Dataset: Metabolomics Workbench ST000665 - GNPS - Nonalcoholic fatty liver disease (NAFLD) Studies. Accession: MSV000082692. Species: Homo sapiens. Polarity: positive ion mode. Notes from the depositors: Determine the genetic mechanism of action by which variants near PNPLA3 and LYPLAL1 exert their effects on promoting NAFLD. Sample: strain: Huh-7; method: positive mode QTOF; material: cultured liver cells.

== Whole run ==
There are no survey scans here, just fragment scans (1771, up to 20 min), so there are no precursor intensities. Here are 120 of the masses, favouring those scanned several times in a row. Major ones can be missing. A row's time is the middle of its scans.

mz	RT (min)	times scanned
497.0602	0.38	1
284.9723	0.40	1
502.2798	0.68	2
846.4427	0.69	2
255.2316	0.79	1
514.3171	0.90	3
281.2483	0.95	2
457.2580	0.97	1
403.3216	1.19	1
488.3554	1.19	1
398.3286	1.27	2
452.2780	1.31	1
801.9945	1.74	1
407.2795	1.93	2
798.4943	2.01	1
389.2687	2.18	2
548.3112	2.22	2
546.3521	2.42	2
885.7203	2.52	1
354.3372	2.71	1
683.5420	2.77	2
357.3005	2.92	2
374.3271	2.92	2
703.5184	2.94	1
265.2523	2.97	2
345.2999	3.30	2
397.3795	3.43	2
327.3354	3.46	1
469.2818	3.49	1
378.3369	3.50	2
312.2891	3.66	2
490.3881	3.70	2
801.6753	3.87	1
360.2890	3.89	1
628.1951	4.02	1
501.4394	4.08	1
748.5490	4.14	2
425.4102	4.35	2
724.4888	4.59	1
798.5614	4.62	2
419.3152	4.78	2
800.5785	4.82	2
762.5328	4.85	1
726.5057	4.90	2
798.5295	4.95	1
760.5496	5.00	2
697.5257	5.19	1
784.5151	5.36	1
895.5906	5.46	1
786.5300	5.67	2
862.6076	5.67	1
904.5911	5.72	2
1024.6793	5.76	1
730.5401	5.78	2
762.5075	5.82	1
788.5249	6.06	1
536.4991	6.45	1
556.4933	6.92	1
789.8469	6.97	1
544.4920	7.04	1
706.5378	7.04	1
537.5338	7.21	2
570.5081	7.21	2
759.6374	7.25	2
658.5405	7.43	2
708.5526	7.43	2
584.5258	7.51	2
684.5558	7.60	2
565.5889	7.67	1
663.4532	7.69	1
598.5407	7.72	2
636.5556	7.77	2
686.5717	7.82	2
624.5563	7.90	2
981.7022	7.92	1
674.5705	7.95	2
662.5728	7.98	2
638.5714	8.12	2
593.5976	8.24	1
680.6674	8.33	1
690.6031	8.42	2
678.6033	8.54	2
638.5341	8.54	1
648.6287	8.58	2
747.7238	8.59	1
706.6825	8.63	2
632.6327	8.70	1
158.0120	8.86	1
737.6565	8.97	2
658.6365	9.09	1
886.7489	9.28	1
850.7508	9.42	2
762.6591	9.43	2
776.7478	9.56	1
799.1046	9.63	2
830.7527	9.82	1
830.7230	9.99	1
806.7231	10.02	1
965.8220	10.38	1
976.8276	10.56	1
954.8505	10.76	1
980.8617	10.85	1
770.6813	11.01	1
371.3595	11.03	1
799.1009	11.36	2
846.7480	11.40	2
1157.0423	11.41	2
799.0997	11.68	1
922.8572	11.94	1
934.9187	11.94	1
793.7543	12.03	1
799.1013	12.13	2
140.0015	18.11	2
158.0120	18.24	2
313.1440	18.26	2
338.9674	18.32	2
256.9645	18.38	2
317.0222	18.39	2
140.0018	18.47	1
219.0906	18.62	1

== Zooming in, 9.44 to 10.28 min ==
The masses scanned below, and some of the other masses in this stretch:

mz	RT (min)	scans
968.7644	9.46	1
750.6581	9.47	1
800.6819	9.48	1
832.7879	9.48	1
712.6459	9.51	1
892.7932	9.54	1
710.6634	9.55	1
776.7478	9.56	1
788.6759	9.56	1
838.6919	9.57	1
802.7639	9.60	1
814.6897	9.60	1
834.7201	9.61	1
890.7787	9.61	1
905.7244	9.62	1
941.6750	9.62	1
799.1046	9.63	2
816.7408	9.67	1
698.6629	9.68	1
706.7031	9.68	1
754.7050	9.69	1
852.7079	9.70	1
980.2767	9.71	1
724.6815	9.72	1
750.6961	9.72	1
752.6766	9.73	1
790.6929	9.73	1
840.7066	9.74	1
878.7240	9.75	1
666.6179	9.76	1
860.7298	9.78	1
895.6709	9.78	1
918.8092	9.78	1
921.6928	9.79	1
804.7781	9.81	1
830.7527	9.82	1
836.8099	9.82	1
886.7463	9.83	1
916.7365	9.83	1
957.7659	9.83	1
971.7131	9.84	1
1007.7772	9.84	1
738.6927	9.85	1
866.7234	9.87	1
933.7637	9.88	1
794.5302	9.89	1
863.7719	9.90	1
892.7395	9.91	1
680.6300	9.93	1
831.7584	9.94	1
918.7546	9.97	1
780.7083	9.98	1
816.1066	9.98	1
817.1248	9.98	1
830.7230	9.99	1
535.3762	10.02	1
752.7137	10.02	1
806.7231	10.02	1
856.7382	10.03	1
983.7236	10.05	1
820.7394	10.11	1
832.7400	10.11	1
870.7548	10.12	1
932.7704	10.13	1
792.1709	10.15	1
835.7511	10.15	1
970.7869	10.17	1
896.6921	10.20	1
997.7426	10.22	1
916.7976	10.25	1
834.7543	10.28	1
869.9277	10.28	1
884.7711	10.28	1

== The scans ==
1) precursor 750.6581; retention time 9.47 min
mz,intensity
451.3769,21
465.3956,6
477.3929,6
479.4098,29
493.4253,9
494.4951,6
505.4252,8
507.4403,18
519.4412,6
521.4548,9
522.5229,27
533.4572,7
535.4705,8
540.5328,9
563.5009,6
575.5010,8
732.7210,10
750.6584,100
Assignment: Fragments: 522.5229 C34H68NO2+, 507.4403 C32H59O4+, 479.4098 C30H55O4+, 451.3769 C28H51O4+. Composition C46H88NO6+; not identified further. Estimated probability 0.99. Likely class: Glycerolipids.

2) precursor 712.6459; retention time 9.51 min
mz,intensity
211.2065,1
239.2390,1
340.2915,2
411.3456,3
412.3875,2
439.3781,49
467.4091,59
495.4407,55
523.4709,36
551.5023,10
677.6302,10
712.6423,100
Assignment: Fragments: 495.4407 C31H59O4+, 467.4091 C29H55O4+. Level 3: TG 40:0 | C43H82O6 | [M+NH4]+. Only the total of carbons and double bonds is known.

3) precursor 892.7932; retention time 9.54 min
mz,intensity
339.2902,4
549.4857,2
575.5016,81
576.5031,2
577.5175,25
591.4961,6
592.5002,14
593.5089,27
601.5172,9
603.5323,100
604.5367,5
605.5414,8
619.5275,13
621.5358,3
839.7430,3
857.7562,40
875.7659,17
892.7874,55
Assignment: Neutral losses: NH3 to 875.7659, H2O + NH3 to 857.7562. No confident formula. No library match.

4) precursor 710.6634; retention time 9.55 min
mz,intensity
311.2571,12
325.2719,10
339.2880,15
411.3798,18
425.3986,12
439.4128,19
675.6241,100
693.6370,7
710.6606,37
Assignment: Neutral losses: H2O + NH3 to 675.6241. Tentative composition C44H88NO5+. This scan alone may not settle the call.

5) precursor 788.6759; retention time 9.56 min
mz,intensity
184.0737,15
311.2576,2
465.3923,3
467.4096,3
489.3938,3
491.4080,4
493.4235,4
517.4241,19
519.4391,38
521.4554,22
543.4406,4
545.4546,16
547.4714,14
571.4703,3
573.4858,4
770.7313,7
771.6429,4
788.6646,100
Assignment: Assigned ions: 521.4554 C33H61O4+, 519.4391 C33H59O4+, 517.4241 C33H57O4+. triacylglycerol; TG 46:4; C49H86O6; [M+NH4]+.

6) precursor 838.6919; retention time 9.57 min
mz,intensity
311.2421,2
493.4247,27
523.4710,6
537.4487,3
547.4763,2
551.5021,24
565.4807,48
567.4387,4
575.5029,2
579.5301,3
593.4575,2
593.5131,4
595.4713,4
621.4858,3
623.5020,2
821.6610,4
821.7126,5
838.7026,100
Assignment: Assigned product ions: 821.6610 C53H89O6+, 593.5131 C37H69O5+, 565.4807 C35H65O5+, 551.5021 C35H67O4+, 523.4710 C33H63O4+, 493.4247 C31H57O4+. Level 3: TG 50:7 | C53H88O6 | [M+NH4]+.

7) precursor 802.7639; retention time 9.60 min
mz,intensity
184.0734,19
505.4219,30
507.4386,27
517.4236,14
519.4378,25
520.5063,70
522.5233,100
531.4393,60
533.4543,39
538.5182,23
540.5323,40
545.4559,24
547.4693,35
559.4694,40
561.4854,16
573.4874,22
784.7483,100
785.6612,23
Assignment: Assigned product ions: 547.4693 C35H63O4+, 540.5323 C34H70NO3+, 533.4543 C34H61O4+, 522.5233 C34H68NO2+, 520.5063 C34H66NO2+, 507.4386 C32H59O4+. Ion C52H100NO4+, likely [M+H]+ of C52H99NO4; structure open. Estimated probability 0.76.
Candidates for C52H99NO4 [M+H]+, with the chance of each:
- CCCCCCCCC=CCCCCCCCC(=O)OCC(NC(=O)CCCCCCCCCCCCCCC)C(O)C=CCCCCCCCCCCCCC 37%
- CCCCCCCCC=CCCCCCCCC(=O)NC(COC(=O)CCCCCCCCCCCCCCC)C(O)C=CCCCCCCCCCCCCC 6%
- other 57%

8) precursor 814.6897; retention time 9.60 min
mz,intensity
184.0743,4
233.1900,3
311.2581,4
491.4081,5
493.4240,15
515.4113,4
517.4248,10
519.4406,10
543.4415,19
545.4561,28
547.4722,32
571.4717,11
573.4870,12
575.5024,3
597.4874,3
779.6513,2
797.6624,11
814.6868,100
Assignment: Assigned product ions: 573.4870 C37H65O4+, 571.4717 C37H63O4+, 547.4722 C35H63O4+, 545.4561 C35H61O4+, 543.4415 C35H59O4+, 493.4240 C31H57O4+. [M+NH4]+ of TG 48:5, C51H88O6 (rule-based lipid annotation). Sum composition; the individual chains are not resolved.

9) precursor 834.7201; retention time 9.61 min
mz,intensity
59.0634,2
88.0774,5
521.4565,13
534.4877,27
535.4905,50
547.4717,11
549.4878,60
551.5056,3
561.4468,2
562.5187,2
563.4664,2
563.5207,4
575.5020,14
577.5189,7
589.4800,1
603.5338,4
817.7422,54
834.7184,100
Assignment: Tentative composition C51H96NO7+. This spectrum alone may not be enough to confirm it. Estimated probability 0.51.

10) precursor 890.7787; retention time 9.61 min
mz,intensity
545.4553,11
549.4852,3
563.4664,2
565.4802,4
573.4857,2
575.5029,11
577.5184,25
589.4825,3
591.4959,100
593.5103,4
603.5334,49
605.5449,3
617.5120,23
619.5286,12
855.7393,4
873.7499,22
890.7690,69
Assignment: Assigned product ions: 603.5334 C39H71O4+, 591.4959 C37H67O5+. C55H100O7, [M+NH4]+: TG 52:3;O or an isomer (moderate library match). Class: triacylglycerol.

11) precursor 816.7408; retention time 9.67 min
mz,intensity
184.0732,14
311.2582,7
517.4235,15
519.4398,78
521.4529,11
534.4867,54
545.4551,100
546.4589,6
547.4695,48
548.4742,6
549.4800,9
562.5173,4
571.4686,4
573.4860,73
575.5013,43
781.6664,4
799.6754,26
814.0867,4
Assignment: Fragments: 575.5013 C37H67O4+, 573.4860 C37H65O4+, 547.4695 C35H63O4+, 545.4551 C35H61O4+, 534.4867 C34H64NO3+, 519.4398 C33H59O4+. Tentative composition C52H98NO5+. Estimated probability 0.56.

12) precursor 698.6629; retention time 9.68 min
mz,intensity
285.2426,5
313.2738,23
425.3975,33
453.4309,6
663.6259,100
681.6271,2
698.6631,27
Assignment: Fragment formulas: 663.6259 C43H83O4+, 425.3975 C27H53O3+. DG 16:0_24:0, C43H84O5, [M+NH4]+; diacylglycerol by its class-specific fragments.

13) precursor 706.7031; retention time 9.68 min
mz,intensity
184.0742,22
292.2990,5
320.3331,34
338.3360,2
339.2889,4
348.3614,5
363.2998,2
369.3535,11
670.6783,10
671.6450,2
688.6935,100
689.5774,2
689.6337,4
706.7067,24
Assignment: Fragment formulas: 688.6935 C46H90NO2+, 369.3535 C27H45+, 320.3331 C22H42N+. Ion C46H92NO3+, likely [M+H]+ of C46H91NO3; structure open. Estimated probability 0.98. Likely class: Sphingolipids.

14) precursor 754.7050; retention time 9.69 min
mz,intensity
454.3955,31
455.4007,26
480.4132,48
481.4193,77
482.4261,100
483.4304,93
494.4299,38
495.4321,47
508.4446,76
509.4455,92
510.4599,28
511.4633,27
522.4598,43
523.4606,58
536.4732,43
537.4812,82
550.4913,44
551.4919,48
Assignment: Composition C48H93NNaO3+; not identified further. This ion alone may not settle the call.

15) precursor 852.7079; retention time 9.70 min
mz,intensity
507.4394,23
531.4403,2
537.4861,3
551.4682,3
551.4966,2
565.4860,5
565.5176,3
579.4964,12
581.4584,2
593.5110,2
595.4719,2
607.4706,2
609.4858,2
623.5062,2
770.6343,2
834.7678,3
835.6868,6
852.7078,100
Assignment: Composition C54H94NO6+; not identified further. Estimated probability 0.93. Likely class: Glycerolipids.

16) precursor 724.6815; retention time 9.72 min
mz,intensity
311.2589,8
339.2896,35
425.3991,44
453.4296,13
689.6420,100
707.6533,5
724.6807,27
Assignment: Fragments: 689.6420 C45H85O4+, 453.4296 C29H57O3+, 425.3991 C27H53O3+, 339.2896 C21H39O3+. [M+NH4]+ of DG 18:1_24:0, C45H86O5 (rule-based lipid annotation).

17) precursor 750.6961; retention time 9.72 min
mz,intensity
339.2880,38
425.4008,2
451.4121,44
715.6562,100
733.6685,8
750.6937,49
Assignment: Assigned ions: 733.6685 C47H89O5+, 715.6562 C47H87O4+, 451.4121 C29H55O3+, 339.2880 C21H39O3+. Lipid: DG 18:1_26:1 (C47H88O5, [M+NH4]+). Double-bond positions are not determined.

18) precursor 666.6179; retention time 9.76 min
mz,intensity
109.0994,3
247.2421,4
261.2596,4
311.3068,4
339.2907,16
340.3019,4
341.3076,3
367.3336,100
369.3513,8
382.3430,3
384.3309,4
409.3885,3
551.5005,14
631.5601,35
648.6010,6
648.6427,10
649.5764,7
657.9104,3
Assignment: Peaks explained: 369.3513 C27H45+, 261.2596 C19H33+. Tentative composition C45H80NO2+.

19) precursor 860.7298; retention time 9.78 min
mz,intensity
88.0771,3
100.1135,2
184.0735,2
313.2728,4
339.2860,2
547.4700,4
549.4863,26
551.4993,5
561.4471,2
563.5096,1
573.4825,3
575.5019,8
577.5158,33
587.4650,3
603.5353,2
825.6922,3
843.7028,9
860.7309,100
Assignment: Neutral losses: NH3 to 843.7028. Assigned ions: 843.7028 C53H95O7+, 575.5019 C37H67O4+, 549.4863 C35H65O4+, 547.4700 C35H63O4+. Composition C53H98NO7+; not identified further. Estimated probability 0.97. Likely class: Glycerolipids.

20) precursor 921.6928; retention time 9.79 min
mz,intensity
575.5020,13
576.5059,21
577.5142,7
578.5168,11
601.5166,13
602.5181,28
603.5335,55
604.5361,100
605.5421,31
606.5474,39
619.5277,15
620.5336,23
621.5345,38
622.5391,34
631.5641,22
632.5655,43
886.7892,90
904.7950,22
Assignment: Composition C59H94NaO6+; not identified further. This ion alone may not settle the call.

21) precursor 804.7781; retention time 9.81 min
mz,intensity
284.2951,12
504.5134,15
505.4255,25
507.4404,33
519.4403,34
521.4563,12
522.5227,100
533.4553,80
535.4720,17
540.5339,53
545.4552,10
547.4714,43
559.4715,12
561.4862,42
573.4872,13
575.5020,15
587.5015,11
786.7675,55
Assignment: Neutral losses: H2O to 786.7675. Fragments: 786.7675 C52H100NO3+, 522.5227 C34H68NO2+. Tentative composition C52H102NO4+. Estimated probability 0.53.
Candidates for C52H101NO4 [M+H]+, with the chance of each:
- CCCCCCCCC=CCCCCCCCC(=O)OCC(NC(=O)CCCCCCCCCCCCCCC)C(O)CCCCCCCCCCCCCCC (in silico) 14%
- other 86%

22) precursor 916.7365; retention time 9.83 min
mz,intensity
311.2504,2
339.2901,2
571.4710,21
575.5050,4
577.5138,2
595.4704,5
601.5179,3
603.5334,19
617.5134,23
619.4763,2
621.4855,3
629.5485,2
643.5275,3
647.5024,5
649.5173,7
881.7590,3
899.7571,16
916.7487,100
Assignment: Lipid: TG 56:10 (C59H94O6, [M+NH4]+).

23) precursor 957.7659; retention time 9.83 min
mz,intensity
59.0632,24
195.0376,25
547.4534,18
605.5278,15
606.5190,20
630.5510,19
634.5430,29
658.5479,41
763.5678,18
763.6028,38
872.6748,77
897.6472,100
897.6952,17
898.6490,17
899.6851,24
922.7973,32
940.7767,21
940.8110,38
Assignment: Composition C61H101N2O6+; not identified further. This ion alone may not settle the call. Estimated probability 0.95.

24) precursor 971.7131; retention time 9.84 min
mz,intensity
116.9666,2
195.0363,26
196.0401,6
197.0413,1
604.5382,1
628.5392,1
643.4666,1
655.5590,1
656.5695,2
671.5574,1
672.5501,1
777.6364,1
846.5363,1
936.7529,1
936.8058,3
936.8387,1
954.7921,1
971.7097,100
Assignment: Composition C63H96NaO6+; not identified further. This ion alone may not settle the call.

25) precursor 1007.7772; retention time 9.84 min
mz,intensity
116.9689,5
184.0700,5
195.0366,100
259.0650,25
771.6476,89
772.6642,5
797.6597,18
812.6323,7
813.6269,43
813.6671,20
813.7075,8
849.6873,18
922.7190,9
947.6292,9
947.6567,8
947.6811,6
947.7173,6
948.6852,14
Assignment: Tentative composition C65H103N2O6+. This ion alone may not settle the call. Estimated probability 0.76.

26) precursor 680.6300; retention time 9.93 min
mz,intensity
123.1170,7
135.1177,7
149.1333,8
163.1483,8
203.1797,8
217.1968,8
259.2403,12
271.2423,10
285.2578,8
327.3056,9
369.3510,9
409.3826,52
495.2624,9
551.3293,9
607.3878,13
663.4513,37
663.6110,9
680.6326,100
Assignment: Assigned product ions: 409.3826 C30H49+, 327.3056 C24H39+, 271.2423 C20H31+. Ion C46H82NO2+, likely [M+NH4]+ of C46H78O2; structure open. Estimated probability 0.87.
Candidates for C46H78O2 [M+NH4]+, with the chance of each:
- lanosteryl palmitoleate, CCCCCCC=CCCCCCCCC(=O)OC1CCC2(C)C3=C(CCC2C1(C)C)C1(C)CCC(C(C)CCC=C(C)C)C1(C)CC3 12%
- C=C(C)C1CCC2(C)CCC3(C)C(CCC4C5(C)CCC(OC(=O)CCCCCCCC=CCCCCCC)C(C)(C)C5CCC43C)C12 (in silico) 8%
- other 80%

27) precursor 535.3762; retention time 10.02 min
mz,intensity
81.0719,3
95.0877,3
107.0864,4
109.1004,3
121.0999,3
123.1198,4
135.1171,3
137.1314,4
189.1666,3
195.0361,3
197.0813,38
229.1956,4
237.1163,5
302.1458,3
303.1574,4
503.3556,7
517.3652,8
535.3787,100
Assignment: Neutral losses: H2O to 517.3652. By mass alone: 135.1171 C10H15+, 107.0864 C8H11+. No confident formula. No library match.

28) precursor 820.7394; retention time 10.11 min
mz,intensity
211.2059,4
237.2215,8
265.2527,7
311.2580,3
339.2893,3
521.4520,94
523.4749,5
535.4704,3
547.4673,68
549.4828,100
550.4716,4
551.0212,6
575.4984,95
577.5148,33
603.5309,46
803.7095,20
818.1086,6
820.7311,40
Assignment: Composition C51H98NO6+; not identified further. This scan alone may not settle the call.

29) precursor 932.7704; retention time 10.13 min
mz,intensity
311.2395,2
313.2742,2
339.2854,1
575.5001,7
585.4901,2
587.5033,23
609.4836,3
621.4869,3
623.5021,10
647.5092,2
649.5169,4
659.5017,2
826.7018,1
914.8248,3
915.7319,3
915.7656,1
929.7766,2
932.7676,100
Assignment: Assigned ions: 649.5169 C43H69O4+, 623.5021 C41H67O4+, 621.4869 C41H65O4+, 587.5033 C38H67O4+, 585.4901 C38H65O4+, 313.2742 C19H37O3+. [M+NH4]+ of TG 57:9, C60H98O6 (rule-based lipid annotation).

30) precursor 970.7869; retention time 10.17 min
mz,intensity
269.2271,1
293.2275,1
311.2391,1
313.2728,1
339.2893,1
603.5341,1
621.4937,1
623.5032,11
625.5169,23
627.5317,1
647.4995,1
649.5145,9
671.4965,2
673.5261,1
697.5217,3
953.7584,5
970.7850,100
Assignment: Assigned product ions: 625.5169 C41H69O4+, 623.5032 C41H67O4+. Level 3: TG 60:11 | C63H100O6 | [M+NH4]+.

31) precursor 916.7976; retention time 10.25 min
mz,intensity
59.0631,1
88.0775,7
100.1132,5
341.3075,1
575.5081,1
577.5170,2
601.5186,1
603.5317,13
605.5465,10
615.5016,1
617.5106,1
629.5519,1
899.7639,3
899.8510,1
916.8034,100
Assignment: Fragment formulas: 629.5519 C41H73O4+, 603.5317 C39H71O4+, 601.5186 C39H69O4+, 577.5170 C37H69O4+. Composition C57H106NO7+; not identified further.

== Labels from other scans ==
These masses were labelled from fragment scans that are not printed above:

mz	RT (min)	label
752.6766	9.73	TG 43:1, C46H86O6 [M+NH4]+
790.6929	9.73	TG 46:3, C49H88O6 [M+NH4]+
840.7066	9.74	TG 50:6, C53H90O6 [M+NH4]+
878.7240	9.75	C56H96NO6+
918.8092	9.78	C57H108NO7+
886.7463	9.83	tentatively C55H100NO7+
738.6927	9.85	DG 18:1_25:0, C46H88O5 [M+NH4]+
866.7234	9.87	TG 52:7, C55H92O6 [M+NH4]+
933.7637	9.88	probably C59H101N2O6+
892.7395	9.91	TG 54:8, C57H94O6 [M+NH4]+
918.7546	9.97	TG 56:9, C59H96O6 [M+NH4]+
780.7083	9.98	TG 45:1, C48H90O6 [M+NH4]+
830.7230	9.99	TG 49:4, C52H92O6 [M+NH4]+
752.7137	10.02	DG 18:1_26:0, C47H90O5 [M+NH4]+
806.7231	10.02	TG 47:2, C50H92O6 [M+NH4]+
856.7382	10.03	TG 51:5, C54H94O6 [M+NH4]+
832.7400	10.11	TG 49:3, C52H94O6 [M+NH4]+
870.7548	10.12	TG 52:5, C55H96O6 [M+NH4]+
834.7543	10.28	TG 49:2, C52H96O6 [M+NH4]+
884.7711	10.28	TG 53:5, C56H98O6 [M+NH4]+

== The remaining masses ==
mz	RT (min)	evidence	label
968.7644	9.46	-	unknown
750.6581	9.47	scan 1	C46H88NO6+
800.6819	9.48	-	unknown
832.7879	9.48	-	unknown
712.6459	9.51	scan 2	TG 40:0, C43H82O6 [M+NH4]+
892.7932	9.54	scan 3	unknown
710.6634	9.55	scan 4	tentatively C44H88NO5+
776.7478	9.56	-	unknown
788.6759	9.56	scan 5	TG 46:4, C49H86O6 [M+NH4]+
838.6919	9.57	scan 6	TG 50:7, C53H88O6 [M+NH4]+
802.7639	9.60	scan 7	probably C52H99NO4 [M+H]+
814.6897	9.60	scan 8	TG 48:5, C51H88O6 [M+NH4]+
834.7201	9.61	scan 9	tentatively C51H96NO7+
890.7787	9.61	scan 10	tentatively TG 52:3;O or an isomer, C55H100O7 [M+NH4]+
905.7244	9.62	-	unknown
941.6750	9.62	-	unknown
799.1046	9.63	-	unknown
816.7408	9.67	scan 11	tentatively C52H98NO5+
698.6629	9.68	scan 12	DG 16:0_24:0, C43H84O5 [M+NH4]+
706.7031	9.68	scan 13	probably C46H91NO3 [M+H]+
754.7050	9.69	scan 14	probably C48H93NNaO3+
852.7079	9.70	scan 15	C54H94NO6+
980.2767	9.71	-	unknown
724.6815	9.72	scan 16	DG 18:1_24:0, C45H86O5 [M+NH4]+
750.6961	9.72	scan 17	DG 18:1_26:1, C47H88O5 [M+NH4]+
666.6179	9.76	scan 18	tentatively C45H80NO2+
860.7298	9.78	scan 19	C53H98NO7+
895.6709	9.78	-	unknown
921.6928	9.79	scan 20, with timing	probably [M+Na]+ of the molecule that gives 916.7365 (TG 56:10)
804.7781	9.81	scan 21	tentatively C52H102NO4+
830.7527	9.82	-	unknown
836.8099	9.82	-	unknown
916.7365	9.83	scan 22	TG 56:10, C59H94O6 [M+NH4]+
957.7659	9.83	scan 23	probably C61H101N2O6+
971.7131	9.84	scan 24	probably C63H96NaO6+
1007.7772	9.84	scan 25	tentatively C65H103N2O6+
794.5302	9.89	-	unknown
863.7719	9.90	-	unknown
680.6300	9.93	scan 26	probably C46H78O2 [M+NH4]+
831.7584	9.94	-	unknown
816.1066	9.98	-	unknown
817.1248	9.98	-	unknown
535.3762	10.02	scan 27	unknown
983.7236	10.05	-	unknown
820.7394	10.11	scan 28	probably C51H98NO6+
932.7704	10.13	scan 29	TG 57:9, C60H98O6 [M+NH4]+
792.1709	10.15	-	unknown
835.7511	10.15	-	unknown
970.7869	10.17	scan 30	TG 60:11, C63H100O6 [M+NH4]+
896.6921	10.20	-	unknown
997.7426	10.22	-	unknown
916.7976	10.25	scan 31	probably C57H106NO7+
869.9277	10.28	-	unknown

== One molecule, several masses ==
- At 9.83 min, 2 masses probably come from one molecule, TG 56:10 (C59H94O6): 916.7365 [M+NH4]+ and 921.6928 [M+Na]+.